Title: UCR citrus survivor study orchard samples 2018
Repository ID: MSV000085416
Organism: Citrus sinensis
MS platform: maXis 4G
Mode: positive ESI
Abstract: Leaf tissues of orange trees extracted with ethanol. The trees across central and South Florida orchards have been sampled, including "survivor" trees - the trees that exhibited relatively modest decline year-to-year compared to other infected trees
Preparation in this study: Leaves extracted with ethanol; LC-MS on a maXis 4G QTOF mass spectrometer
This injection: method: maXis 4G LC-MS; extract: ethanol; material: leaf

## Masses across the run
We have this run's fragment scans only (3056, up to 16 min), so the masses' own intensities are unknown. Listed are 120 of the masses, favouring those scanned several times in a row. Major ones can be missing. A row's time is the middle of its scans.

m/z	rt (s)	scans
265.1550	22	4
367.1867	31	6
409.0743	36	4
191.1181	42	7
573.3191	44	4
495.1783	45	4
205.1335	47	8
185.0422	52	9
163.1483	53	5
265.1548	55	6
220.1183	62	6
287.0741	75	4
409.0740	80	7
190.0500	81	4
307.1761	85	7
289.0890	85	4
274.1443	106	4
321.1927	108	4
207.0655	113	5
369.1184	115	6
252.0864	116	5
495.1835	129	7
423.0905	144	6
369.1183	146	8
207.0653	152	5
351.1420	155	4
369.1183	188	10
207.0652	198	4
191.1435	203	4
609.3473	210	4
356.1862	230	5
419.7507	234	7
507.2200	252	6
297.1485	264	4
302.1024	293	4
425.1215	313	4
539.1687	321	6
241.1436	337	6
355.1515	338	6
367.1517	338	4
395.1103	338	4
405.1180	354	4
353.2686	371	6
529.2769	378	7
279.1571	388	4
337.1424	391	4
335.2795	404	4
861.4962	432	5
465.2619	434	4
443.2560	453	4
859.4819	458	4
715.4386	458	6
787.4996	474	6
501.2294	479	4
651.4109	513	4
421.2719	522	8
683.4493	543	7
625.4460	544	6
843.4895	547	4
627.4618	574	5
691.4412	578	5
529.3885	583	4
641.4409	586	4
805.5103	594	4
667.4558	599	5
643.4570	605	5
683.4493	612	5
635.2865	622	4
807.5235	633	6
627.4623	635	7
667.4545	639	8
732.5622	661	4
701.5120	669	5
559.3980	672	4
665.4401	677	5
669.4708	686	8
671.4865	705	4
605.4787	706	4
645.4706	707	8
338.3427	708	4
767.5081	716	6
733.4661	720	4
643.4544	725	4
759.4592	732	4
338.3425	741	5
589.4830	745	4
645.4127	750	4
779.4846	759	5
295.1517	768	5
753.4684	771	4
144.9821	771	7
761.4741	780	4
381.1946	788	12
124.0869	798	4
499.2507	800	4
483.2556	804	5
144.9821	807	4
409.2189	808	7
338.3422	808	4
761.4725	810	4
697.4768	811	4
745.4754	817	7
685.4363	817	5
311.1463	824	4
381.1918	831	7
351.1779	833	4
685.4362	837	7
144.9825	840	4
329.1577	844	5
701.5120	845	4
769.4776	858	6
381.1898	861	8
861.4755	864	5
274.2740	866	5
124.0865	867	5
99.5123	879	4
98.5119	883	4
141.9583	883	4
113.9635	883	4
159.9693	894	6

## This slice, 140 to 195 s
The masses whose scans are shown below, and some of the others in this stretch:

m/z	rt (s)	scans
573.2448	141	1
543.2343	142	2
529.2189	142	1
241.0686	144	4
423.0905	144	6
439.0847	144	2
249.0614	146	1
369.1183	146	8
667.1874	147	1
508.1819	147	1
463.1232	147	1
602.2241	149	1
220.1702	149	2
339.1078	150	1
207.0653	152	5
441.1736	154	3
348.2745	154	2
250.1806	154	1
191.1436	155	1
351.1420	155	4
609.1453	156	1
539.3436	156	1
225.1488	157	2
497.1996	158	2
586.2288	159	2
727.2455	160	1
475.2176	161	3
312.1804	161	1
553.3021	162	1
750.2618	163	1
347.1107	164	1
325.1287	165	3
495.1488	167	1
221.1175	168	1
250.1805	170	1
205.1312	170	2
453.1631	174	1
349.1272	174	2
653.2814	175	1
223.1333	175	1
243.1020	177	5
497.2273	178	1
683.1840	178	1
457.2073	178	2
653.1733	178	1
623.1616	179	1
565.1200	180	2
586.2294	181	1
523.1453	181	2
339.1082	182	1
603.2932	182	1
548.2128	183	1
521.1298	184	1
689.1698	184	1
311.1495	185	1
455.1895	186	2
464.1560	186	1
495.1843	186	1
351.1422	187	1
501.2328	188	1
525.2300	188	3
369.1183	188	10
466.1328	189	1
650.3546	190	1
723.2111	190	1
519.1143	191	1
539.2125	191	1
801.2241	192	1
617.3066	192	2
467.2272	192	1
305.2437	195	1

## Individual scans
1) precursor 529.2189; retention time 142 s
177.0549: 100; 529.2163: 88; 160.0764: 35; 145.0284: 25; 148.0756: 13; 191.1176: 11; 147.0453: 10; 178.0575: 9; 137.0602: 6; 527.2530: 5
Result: Ion C27H33N2O9+, likely [M+H]+ of C27H32N2O9; structure open. Class: Organooxygen compounds.
Assigned peaks: 137.0602 C8H9O2+; 145.0284 C9H5O2+; 148.0756 C9H10NO+; 160.0764 C10H10NO+; 177.0549 C10H9O3+; 191.1176 C11H15N2O+; 529.2163 C27H33N2O9+ precursor

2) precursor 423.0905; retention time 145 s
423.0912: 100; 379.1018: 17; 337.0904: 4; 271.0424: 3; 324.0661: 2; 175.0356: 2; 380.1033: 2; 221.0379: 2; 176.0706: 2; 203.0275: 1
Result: Ion C17H20NaO11+, likely [M+Na]+ of C17H20O11; structure open.
Assigned peaks: 175.0356 C8H8NaO3+; 271.0424 C9H12NaO8+; 337.0904 C14H18NaO8+; 379.1018 C16H20NaO9+; 423.0912 C17H20NaO11+ precursor

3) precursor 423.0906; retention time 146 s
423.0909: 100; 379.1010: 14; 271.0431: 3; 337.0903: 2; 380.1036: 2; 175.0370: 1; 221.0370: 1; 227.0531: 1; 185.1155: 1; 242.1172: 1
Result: Ion C17H20NaO11+, likely [M+Na]+ of C17H20O11; structure open.
Assigned peaks: 175.0370 C8H8NaO3+; 227.0531 C8H12NaO6+; 271.0431 C9H12NaO8+; 337.0903 C14H18NaO8+; 379.1010 C16H20NaO9+; 423.0909 C17H20NaO11+ precursor

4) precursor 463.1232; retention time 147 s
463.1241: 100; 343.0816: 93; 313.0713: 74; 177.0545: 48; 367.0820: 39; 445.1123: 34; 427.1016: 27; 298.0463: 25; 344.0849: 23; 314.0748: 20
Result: Composition C22H23O11+; not identified further. Class: Flavonoids.
Assigned peaks: 177.0545 C10H9O3+; 298.0463 C16H10O6+•; 313.0713 C17H13O6+; 343.0816 C18H15O7+; 367.0820 C20H15O7+; 427.1016 C22H19O9+; 445.1123 C22H21O10+; 463.1241 C22H23O11+ precursor

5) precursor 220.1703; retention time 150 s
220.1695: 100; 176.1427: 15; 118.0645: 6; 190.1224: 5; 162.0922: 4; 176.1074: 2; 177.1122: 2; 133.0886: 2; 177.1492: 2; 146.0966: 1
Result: Ion C14H22NO+, likely [M+H]+ of C14H21NO; structure open.
Assigned peaks: 118.0645 C8H8N+; 146.0966 C10H12N+; 162.0922 C10H12NO+; 176.1074 C11H14NO+; 176.1427 C12H18N+; 190.1224 C12H16NO+; 220.1695 C14H22NO+ precursor
Chance of each structure for C14H21NO [M+H]+: 4-(4-butylphenyl)morpholine, CCCCc1ccc(N2CCOCC2)cc1 14%; 4-[4-(2-methylpropyl)phenyl]morpholine, CC(C)Cc1ccc(N2CCOCC2)cc1 5%; 4-[3-(2-methylpropyl)phenyl]morpholine, CC(C)Cc1cccc(N2CCOCC2)c1 4%; not listed 77%

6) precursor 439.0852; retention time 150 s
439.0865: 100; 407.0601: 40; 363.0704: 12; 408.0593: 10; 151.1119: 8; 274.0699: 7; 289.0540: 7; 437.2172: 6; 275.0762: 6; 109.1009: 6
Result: Ion C17H20NaO12+, likely [M+Na]+ of C17H20O12; structure open.
Assigned peaks: 109.1009 C8H13+; 151.1119 C10H15O+; 275.0762 C11H15O8+; 407.0601 C16H16NaO11+; 439.0865 C17H20NaO12+ precursor

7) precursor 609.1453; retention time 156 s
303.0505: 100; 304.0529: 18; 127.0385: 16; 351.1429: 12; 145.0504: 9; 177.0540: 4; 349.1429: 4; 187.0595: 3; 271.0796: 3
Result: [M+H]+ of C27H28O16; a weak lead is CC(O)(CC(=O)O)CC(=O)OCC1OC(Oc2c(-c3ccc(O)c(O)c3)oc3cc(O)cc(O)c3c2=O)C(O)C(O)C1O or something close to it.
Assigned peaks: 127.0385 C6H7O3+; 145.0504 C6H9O4+; 177.0540 C10H9O3+; 303.0505 C15H11O7+; 351.1429 C18H23O7+
Chance of each structure for C27H28O16 [M+H]+: CC(O)(CC(=O)O)CC(=O)OCC1OC(Oc2c(-c3ccc(O)c(O)c3)oc3cc(O)cc(O)c3c2=O)C(O)C(O)C1O 35%; not listed 65%

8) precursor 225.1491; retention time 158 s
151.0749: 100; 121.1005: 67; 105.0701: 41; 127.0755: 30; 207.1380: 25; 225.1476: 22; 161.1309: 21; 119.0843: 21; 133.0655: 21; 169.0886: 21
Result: Composition C13H21O3+; not identified further.
Assigned peaks: 105.0701 C8H9+; 121.1005 C9H13+; 127.0755 C7H11O2+; 151.0749 C9H11O2+; 207.1380 C13H19O2+; 225.1476 C13H21O3+ precursor

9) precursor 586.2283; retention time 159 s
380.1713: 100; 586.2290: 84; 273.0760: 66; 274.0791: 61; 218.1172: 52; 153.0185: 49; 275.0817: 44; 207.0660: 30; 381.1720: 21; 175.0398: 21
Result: Formula: undetermined. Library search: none.

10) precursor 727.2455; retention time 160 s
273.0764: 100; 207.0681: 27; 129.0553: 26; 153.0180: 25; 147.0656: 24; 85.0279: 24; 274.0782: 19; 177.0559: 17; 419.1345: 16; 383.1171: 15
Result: Ion C33H43O18+, likely [M+H]+ of C33H42O18; structure open. Class: Flavonoids.
Assigned peaks: 85.0279 C4H5O2+; 129.0553 C6H9O3+; 147.0656 C6H11O4+; 153.0180 C7H5O4+; 273.0764 C15H13O5+; 383.1171 C14H23O12+; 419.1345 C21H23O9+
Chance of each structure for C33H42O18 [M+H]+: Naringin 6''-rhamnoside, CC1OC(OCC2OC(Oc3cc(O)c4c(c3)OC(c3ccc(O)cc3)CC4=O)C(OC3OC(C)C(O)C(O)C3O)C(O)C2O)C(O)C(O)C1O 16%; CC1OC(OC2C(OC3C(Oc4cc(O)c5c(c4)OC(c4ccc(O)cc4)CC5=O)OC(CO)C(O)C3O)OC(C)C(O)C2O)C(O)C(O)C1O (in silico) 4%; not listed 80%

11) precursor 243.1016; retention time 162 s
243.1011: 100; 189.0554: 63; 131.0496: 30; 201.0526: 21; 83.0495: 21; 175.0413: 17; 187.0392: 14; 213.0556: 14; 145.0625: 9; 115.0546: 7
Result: Composition C15H15O3+; not identified further. Class: Coumarins and derivatives.
Assigned peaks: 83.0495 C5H7O+; 115.0546 C9H7+; 131.0496 C9H7O+; 187.0392 C11H7O3+; 189.0554 C11H9O3+; 213.0556 C13H9O3+; 243.1011 C15H15O3+ precursor

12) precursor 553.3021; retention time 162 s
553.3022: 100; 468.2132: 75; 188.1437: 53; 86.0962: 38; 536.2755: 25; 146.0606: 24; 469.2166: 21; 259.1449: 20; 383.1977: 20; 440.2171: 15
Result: Ion C30H41N4O6+, likely [M+H]+ of C30H40N4O6; structure open.
Assigned peaks: 86.0962 C5H12N+; 146.0606 C9H8NO+; 188.1437 C13H18N+; 259.1449 C15H19N2O2+; 383.1977 C22H27N2O4+; 440.2171 C24H30N3O5+; 468.2132 C25H30N3O6+; 536.2755 C30H38N3O6+; 553.3022 C30H41N4O6+ precursor

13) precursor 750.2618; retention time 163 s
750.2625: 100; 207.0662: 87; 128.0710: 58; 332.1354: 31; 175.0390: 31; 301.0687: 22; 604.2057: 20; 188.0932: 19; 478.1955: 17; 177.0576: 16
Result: Mass differences fit C6H10O4 to 604.2057. By mass alone: 128.0710 C6H10NO2+. Formula: undetermined. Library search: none.

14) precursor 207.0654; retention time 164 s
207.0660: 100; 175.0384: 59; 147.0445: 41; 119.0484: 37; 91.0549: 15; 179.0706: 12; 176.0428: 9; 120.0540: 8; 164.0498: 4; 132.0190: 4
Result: Composition C11H11O4+; not identified further. Class: Cinnamic acids and derivatives.
Assigned peaks: 91.0549 C7H7+; 119.0484 C8H7O+; 147.0445 C9H7O2+; 175.0384 C10H7O3+; 179.0706 C10H11O3+; 207.0660 C11H11O4+ precursor

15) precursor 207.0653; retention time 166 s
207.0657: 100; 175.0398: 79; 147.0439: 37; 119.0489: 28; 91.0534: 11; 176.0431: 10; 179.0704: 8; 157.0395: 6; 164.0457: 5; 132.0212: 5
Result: Composition C11H11O4+; not identified further. Class: Cinnamic acids and derivatives.
Assigned peaks: 91.0534 C7H7+; 119.0489 C8H7O+; 147.0439 C9H7O2+; 175.0398 C10H7O3+; 179.0704 C10H11O3+; 207.0657 C11H11O4+ precursor

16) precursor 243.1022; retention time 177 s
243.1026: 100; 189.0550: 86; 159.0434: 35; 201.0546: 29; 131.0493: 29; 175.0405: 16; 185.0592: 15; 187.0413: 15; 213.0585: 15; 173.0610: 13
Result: Composition C15H15O3+; not identified further. Class: Coumarins and derivatives.
Assigned peaks: 131.0493 C9H7O+; 159.0434 C10H7O2+; 185.0592 C12H9O2+; 189.0550 C11H9O3+; 201.0546 C12H9O3+; 243.1026 C15H15O3+ precursor

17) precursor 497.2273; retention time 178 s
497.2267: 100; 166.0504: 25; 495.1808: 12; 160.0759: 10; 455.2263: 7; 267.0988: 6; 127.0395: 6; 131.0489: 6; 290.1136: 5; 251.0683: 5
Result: By mass alone: 127.0395 C6H7O3+. Formula: undetermined. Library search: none.

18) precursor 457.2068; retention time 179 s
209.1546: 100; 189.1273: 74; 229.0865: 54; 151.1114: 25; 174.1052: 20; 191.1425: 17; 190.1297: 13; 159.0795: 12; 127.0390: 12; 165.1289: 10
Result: Ion C22H33O10+, likely [M+H]+ of C22H32O10; structure open.
Assigned peaks: 127.0390 C6H7O3+; 151.1114 C10H15O+; 159.0795 C11H11O+; 189.1273 C13H17O+; 191.1425 C13H19O+; 209.1546 C13H21O2+; 229.0865 C14H13O3+
Chance of each structure for C22H32O10 [M+H]+: CC1=CC(=O)CC(C)(C)C1C=CC(C)OC1OC(COC(=O)CC(=O)O)C(O)C(O)C1O (in silico) 19%; not listed 81%

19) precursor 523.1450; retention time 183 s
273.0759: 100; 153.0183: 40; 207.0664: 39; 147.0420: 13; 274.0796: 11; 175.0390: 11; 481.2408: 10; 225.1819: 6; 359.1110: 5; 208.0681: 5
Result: Ion C24H27O13+, likely [M+H]+ of C24H26O13; structure open.
Assigned peaks: 153.0183 C7H5O4+; 175.0390 C10H7O3+; 273.0759 C15H13O5+; 359.1110 C19H19O7+

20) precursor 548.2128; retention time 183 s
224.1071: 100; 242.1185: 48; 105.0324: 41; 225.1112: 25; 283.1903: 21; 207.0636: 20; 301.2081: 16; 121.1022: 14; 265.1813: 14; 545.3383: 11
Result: Ion C27H34NO11+, likely [M+H]+ of C27H33NO11; structure open. Another ion of the same compound would help confirm this.
Assigned peaks: 224.1071 C15H14NO+; 242.1185 C15H16NO2+; 265.1813 C19H23N+•; 283.1903 C16H27O4+

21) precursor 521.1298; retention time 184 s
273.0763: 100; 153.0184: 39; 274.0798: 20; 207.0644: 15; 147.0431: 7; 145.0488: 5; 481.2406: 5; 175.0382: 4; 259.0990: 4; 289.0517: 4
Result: [M+H]+ of C24H24O13; a weak lead is O=C(O)CC(=O)OCC1OC(Oc2cc(O)c3c(c2)OC(c2ccc(O)cc2)CC3=O)C(O)C(O)C1O or something close to it. Class: Flavonoids.
Assigned peaks: 145.0488 C6H9O4+; 147.0431 C9H7O2+; 153.0184 C7H5O4+; 207.0644 C11H11O4+; 273.0763 C15H13O5+

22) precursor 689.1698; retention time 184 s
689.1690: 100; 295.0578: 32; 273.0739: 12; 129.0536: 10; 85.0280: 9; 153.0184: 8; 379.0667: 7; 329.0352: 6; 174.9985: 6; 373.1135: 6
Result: Ion C30H34NaO17+, likely [M+Na]+ of C30H34O17; structure open. Class: Flavonoids.
Assigned peaks: 85.0280 C4H5O2+; 129.0536 C6H9O3+; 153.0184 C7H5O4+; 273.0739 C13H14NaO5+; 295.0578 C15H12NaO5+; 373.1135 C16H21O10+; 379.0667 C17H15O10+; 689.1690 C30H34NaO17+ precursor
Chance of each structure for C30H34O17 [M+Na]+: 6''-O-Malonylnaringin, CC1OC(OC2C(Oc3cc(O)c4c(c3)OC(c3ccc(O)cc3)CC4=O)OC(COC(=O)CC(=O)O)C(O)C2O)C(O)C(O)C1O 44%; not listed 56%

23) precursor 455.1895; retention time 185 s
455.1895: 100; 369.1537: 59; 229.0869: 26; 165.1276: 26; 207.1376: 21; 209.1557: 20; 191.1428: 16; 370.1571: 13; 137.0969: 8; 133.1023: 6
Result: Ion C20H32NaO10+, likely [M+Na]+ of C20H32O10; structure open.
Assigned peaks: 137.0969 C9H13O+; 165.1276 C11H17O+; 191.1428 C13H19O+; 207.1376 C13H19O2+; 229.0869 C14H13O3+; 455.1895 C20H32NaO10+ precursor

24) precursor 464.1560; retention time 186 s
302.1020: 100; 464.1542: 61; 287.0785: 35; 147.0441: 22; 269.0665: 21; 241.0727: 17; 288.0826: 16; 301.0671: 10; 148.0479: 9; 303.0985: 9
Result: Mass differences fit C6H10O5 to 302.1020. Formula: undetermined. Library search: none.

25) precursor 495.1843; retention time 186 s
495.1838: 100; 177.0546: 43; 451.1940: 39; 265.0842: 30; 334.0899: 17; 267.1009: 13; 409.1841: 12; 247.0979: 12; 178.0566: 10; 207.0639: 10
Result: Best ion formula, uncertain: C22H32NaO11+.
Assigned peaks: 177.0546 C10H9O3+; 207.0639 C11H11O4+; 267.1009 C17H15O3+; 334.0899 C13H18O10+•; 409.1841 C19H30NaO8+; 451.1940 C21H32NaO9+; 495.1838 C22H32NaO11+ precursor

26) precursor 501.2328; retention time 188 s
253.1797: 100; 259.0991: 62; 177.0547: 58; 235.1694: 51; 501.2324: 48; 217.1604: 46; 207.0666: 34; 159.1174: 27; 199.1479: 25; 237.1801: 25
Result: Best ion formula, uncertain: C24H37O11+.
Assigned peaks: 159.1174 C12H15+; 177.0547 C10H9O3+; 199.1479 C15H19+; 235.1694 C15H23O2+; 253.1797 C15H25O3+; 501.2324 C24H37O11+ precursor

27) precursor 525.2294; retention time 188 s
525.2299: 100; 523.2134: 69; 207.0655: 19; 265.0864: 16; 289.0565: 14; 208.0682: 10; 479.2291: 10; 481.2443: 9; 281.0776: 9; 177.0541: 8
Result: Best ion formula, uncertain: C24H38NaO11+. This scan alone may not settle the call.

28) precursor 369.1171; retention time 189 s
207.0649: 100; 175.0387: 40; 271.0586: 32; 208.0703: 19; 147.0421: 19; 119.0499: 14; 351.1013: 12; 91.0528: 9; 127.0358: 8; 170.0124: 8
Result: Ion C17H21O9+, likely [M+H]+ of C17H20O9; structure open. Class: Cinnamic acids and derivatives.
Assigned peaks: 119.0499 C8H7O+; 175.0387 C10H7O3+; 207.0649 C11H11O4+; 271.0586 C15H11O5+

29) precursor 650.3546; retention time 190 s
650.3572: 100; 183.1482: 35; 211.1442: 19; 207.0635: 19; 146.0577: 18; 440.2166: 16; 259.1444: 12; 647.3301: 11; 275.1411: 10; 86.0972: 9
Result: Best ion formula, uncertain: C35H48N5O7+.
Assigned peaks: 86.0972 C5H12N+; 207.0635 C9H9N3O3+•; 211.1442 C11H19N2O2+; 259.1444 C15H19N2O2+; 275.1411 C18H17N3+•; 440.2166 C24H30N3O5+; 650.3572 C35H48N5O7+ precursor

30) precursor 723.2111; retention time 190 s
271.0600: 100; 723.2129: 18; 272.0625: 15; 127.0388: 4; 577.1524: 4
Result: Ion C33H39O18+, likely [M+H]+ of C33H38O18; structure open. Class: Flavonoids.
Assigned peaks: 271.0600 C15H11O5+; 723.2129 C33H39O18+ precursor

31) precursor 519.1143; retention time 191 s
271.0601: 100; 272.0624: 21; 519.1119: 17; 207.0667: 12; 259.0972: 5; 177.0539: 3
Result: [M+H]+ of C24H22O13; a weak lead is Malonylgenistin, O=C(O)CC(=O)OCC1OC(Oc2cc(O)c3c(=O)c(-c4ccc(O)cc4)coc3c2)C(O)C(O)C1O or something close to it.
Assigned peaks: 259.0972 C15H15O4+; 271.0601 C15H11O5+; 519.1119 C24H23O13+ precursor

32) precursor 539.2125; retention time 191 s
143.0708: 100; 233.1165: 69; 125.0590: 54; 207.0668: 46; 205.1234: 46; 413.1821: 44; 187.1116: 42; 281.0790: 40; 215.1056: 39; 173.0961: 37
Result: Composition C26H35O12+; not identified further.
Assigned peaks: 125.0590 C7H9O2+; 143.0708 C7H11O3+; 173.0961 C12H13O+; 187.1116 C13H15O+; 205.1234 C13H17O2+; 215.1056 C14H15O2+; 233.1165 C14H17O3+; 413.1821 C20H29O9+

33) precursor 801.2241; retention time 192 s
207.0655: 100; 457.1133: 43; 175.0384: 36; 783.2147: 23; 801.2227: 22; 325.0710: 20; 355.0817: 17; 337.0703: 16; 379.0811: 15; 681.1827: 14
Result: Ion C38H41O19+, likely [M+H]+ of C38H40O19; structure open. Class: Flavonoids.
Assigned peaks: 175.0384 C10H7O3+; 207.0655 C11H11O4+; 325.0710 C18H13O6+; 337.0703 C19H13O6+; 355.0817 C19H15O7+; 379.0811 C21H15O7+; 457.1133 C23H21O10+; 681.1827 C34H33O15+; 783.2147 C38H39O18+; 801.2227 C38H41O19+ precursor
Chance of each structure for C38H40O19 [M+H]+: COc1cc(C=CC(=O)OC2C(c3c(O)c(C4OC(CO)C(O)C(O)C4O)c(O)c4c(=O)cc(-c5ccc(O)cc5)oc34)OC(CO)C(O)C2O)cc(OC)c1O 14%; COc1cc(C=CC(=O)OC2C(c3c(O)c(C4OC(CO)C(O)C(O)C4O)c4oc(-c5ccc(O)cc5)cc(=O)c4c3O)OC(CO)C(O)C2O)cc(OC)c1O 9%; not listed 77%

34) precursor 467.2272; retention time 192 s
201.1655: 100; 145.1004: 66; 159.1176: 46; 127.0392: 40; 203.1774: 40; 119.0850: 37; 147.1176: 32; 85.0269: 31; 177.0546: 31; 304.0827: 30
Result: Best ion formula, uncertain: C24H35O9+.

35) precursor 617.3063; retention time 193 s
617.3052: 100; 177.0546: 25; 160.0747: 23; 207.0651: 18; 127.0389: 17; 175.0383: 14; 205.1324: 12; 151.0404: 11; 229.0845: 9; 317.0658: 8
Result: Formula: undetermined. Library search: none.

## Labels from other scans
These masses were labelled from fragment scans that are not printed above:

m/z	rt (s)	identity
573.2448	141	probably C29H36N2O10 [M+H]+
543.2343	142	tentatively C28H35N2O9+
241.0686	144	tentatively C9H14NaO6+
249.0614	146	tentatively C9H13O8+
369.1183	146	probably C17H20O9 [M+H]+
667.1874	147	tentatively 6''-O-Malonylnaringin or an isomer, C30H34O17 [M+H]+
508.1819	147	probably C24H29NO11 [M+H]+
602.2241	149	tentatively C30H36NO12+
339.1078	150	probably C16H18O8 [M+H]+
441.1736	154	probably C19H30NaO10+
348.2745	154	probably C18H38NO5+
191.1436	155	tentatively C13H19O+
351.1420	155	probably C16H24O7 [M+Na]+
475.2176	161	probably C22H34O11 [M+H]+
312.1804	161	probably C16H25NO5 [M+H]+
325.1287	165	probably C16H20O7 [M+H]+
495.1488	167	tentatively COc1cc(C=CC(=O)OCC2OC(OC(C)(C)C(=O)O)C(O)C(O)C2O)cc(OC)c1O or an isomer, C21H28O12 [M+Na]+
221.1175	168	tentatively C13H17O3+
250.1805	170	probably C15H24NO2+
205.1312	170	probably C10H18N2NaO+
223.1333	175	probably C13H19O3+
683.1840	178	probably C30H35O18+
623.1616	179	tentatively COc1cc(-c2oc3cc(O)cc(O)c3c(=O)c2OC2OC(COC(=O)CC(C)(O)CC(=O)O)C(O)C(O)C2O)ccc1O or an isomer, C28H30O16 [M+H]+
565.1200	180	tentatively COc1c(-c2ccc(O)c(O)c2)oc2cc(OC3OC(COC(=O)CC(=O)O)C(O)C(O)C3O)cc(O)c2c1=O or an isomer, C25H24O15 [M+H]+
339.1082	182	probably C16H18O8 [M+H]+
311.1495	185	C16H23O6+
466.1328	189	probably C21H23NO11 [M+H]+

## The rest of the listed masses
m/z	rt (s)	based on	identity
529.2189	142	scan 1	probably C27H32N2O9 [M+H]+
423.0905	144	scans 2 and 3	probably C17H20O11 [M+Na]+
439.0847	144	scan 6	probably C17H20O12 [M+Na]+
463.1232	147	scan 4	C22H23O11+
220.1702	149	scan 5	probably C14H21NO [M+H]+
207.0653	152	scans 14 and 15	C11H11O4+
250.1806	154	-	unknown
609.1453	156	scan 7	tentatively CC(O)(CC(=O)O)CC(=O)OCC1OC(Oc2c(-c3ccc(O)c(O)c3)oc3cc(O)cc(O)c3c2=O)C(O)C(O)C1O or an isomer, C27H28O16 [M+H]+
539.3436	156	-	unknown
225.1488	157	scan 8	C13H21O3+
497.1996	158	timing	probably [M+Na]+ of the molecule that gives 475.2176 (C22H34O11)
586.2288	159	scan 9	unknown
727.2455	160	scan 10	probably C33H42O18 [M+H]+
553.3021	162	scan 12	probably C30H40N4O6 [M+H]+
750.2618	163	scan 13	unknown
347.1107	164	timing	probably [M+Na]+ of the molecule that gives 325.1287 (C16H20O7)
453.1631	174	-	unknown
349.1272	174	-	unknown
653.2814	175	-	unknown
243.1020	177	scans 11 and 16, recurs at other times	C15H15O3+ (perhaps background, or a peak's tail)
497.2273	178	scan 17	unknown
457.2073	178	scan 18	probably C22H32O10 [M+H]+
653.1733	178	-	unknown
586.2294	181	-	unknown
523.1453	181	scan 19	probably C24H26O13 [M+H]+
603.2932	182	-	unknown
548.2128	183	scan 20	probably C27H33NO11 [M+H]+
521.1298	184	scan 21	tentatively O=C(O)CC(=O)OCC1OC(Oc2cc(O)c3c(c2)OC(c2ccc(O)cc2)CC3=O)C(O)C(O)C1O or an isomer, C24H24O13 [M+H]+
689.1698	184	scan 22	probably C30H34O17 [M+Na]+
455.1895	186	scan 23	probably C20H32O10 [M+Na]+
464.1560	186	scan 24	unknown
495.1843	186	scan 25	tentatively C22H32NaO11+
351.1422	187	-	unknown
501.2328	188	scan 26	tentatively C24H37O11+
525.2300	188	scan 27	tentatively C24H38NaO11+
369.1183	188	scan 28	probably C17H20O9 [M+H]+
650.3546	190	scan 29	tentatively C35H48N5O7+
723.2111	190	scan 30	probably C33H38O18 [M+H]+
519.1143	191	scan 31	tentatively Malonylgenistin or an isomer, C24H22O13 [M+H]+
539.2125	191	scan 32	C26H35O12+
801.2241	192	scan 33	probably C38H40O19 [M+H]+
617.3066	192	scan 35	unknown
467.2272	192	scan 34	tentatively C24H35O9+
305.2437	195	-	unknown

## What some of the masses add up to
- At 161 s, 2 masses probably come from one molecule, C22H34O11: 475.2176 [M+H]+ and 497.1996 [M+Na]+.
- At 165 s, 2 masses probably come from one molecule, C16H20O7: 325.1287 [M+H]+ and 347.1107 [M+Na]+.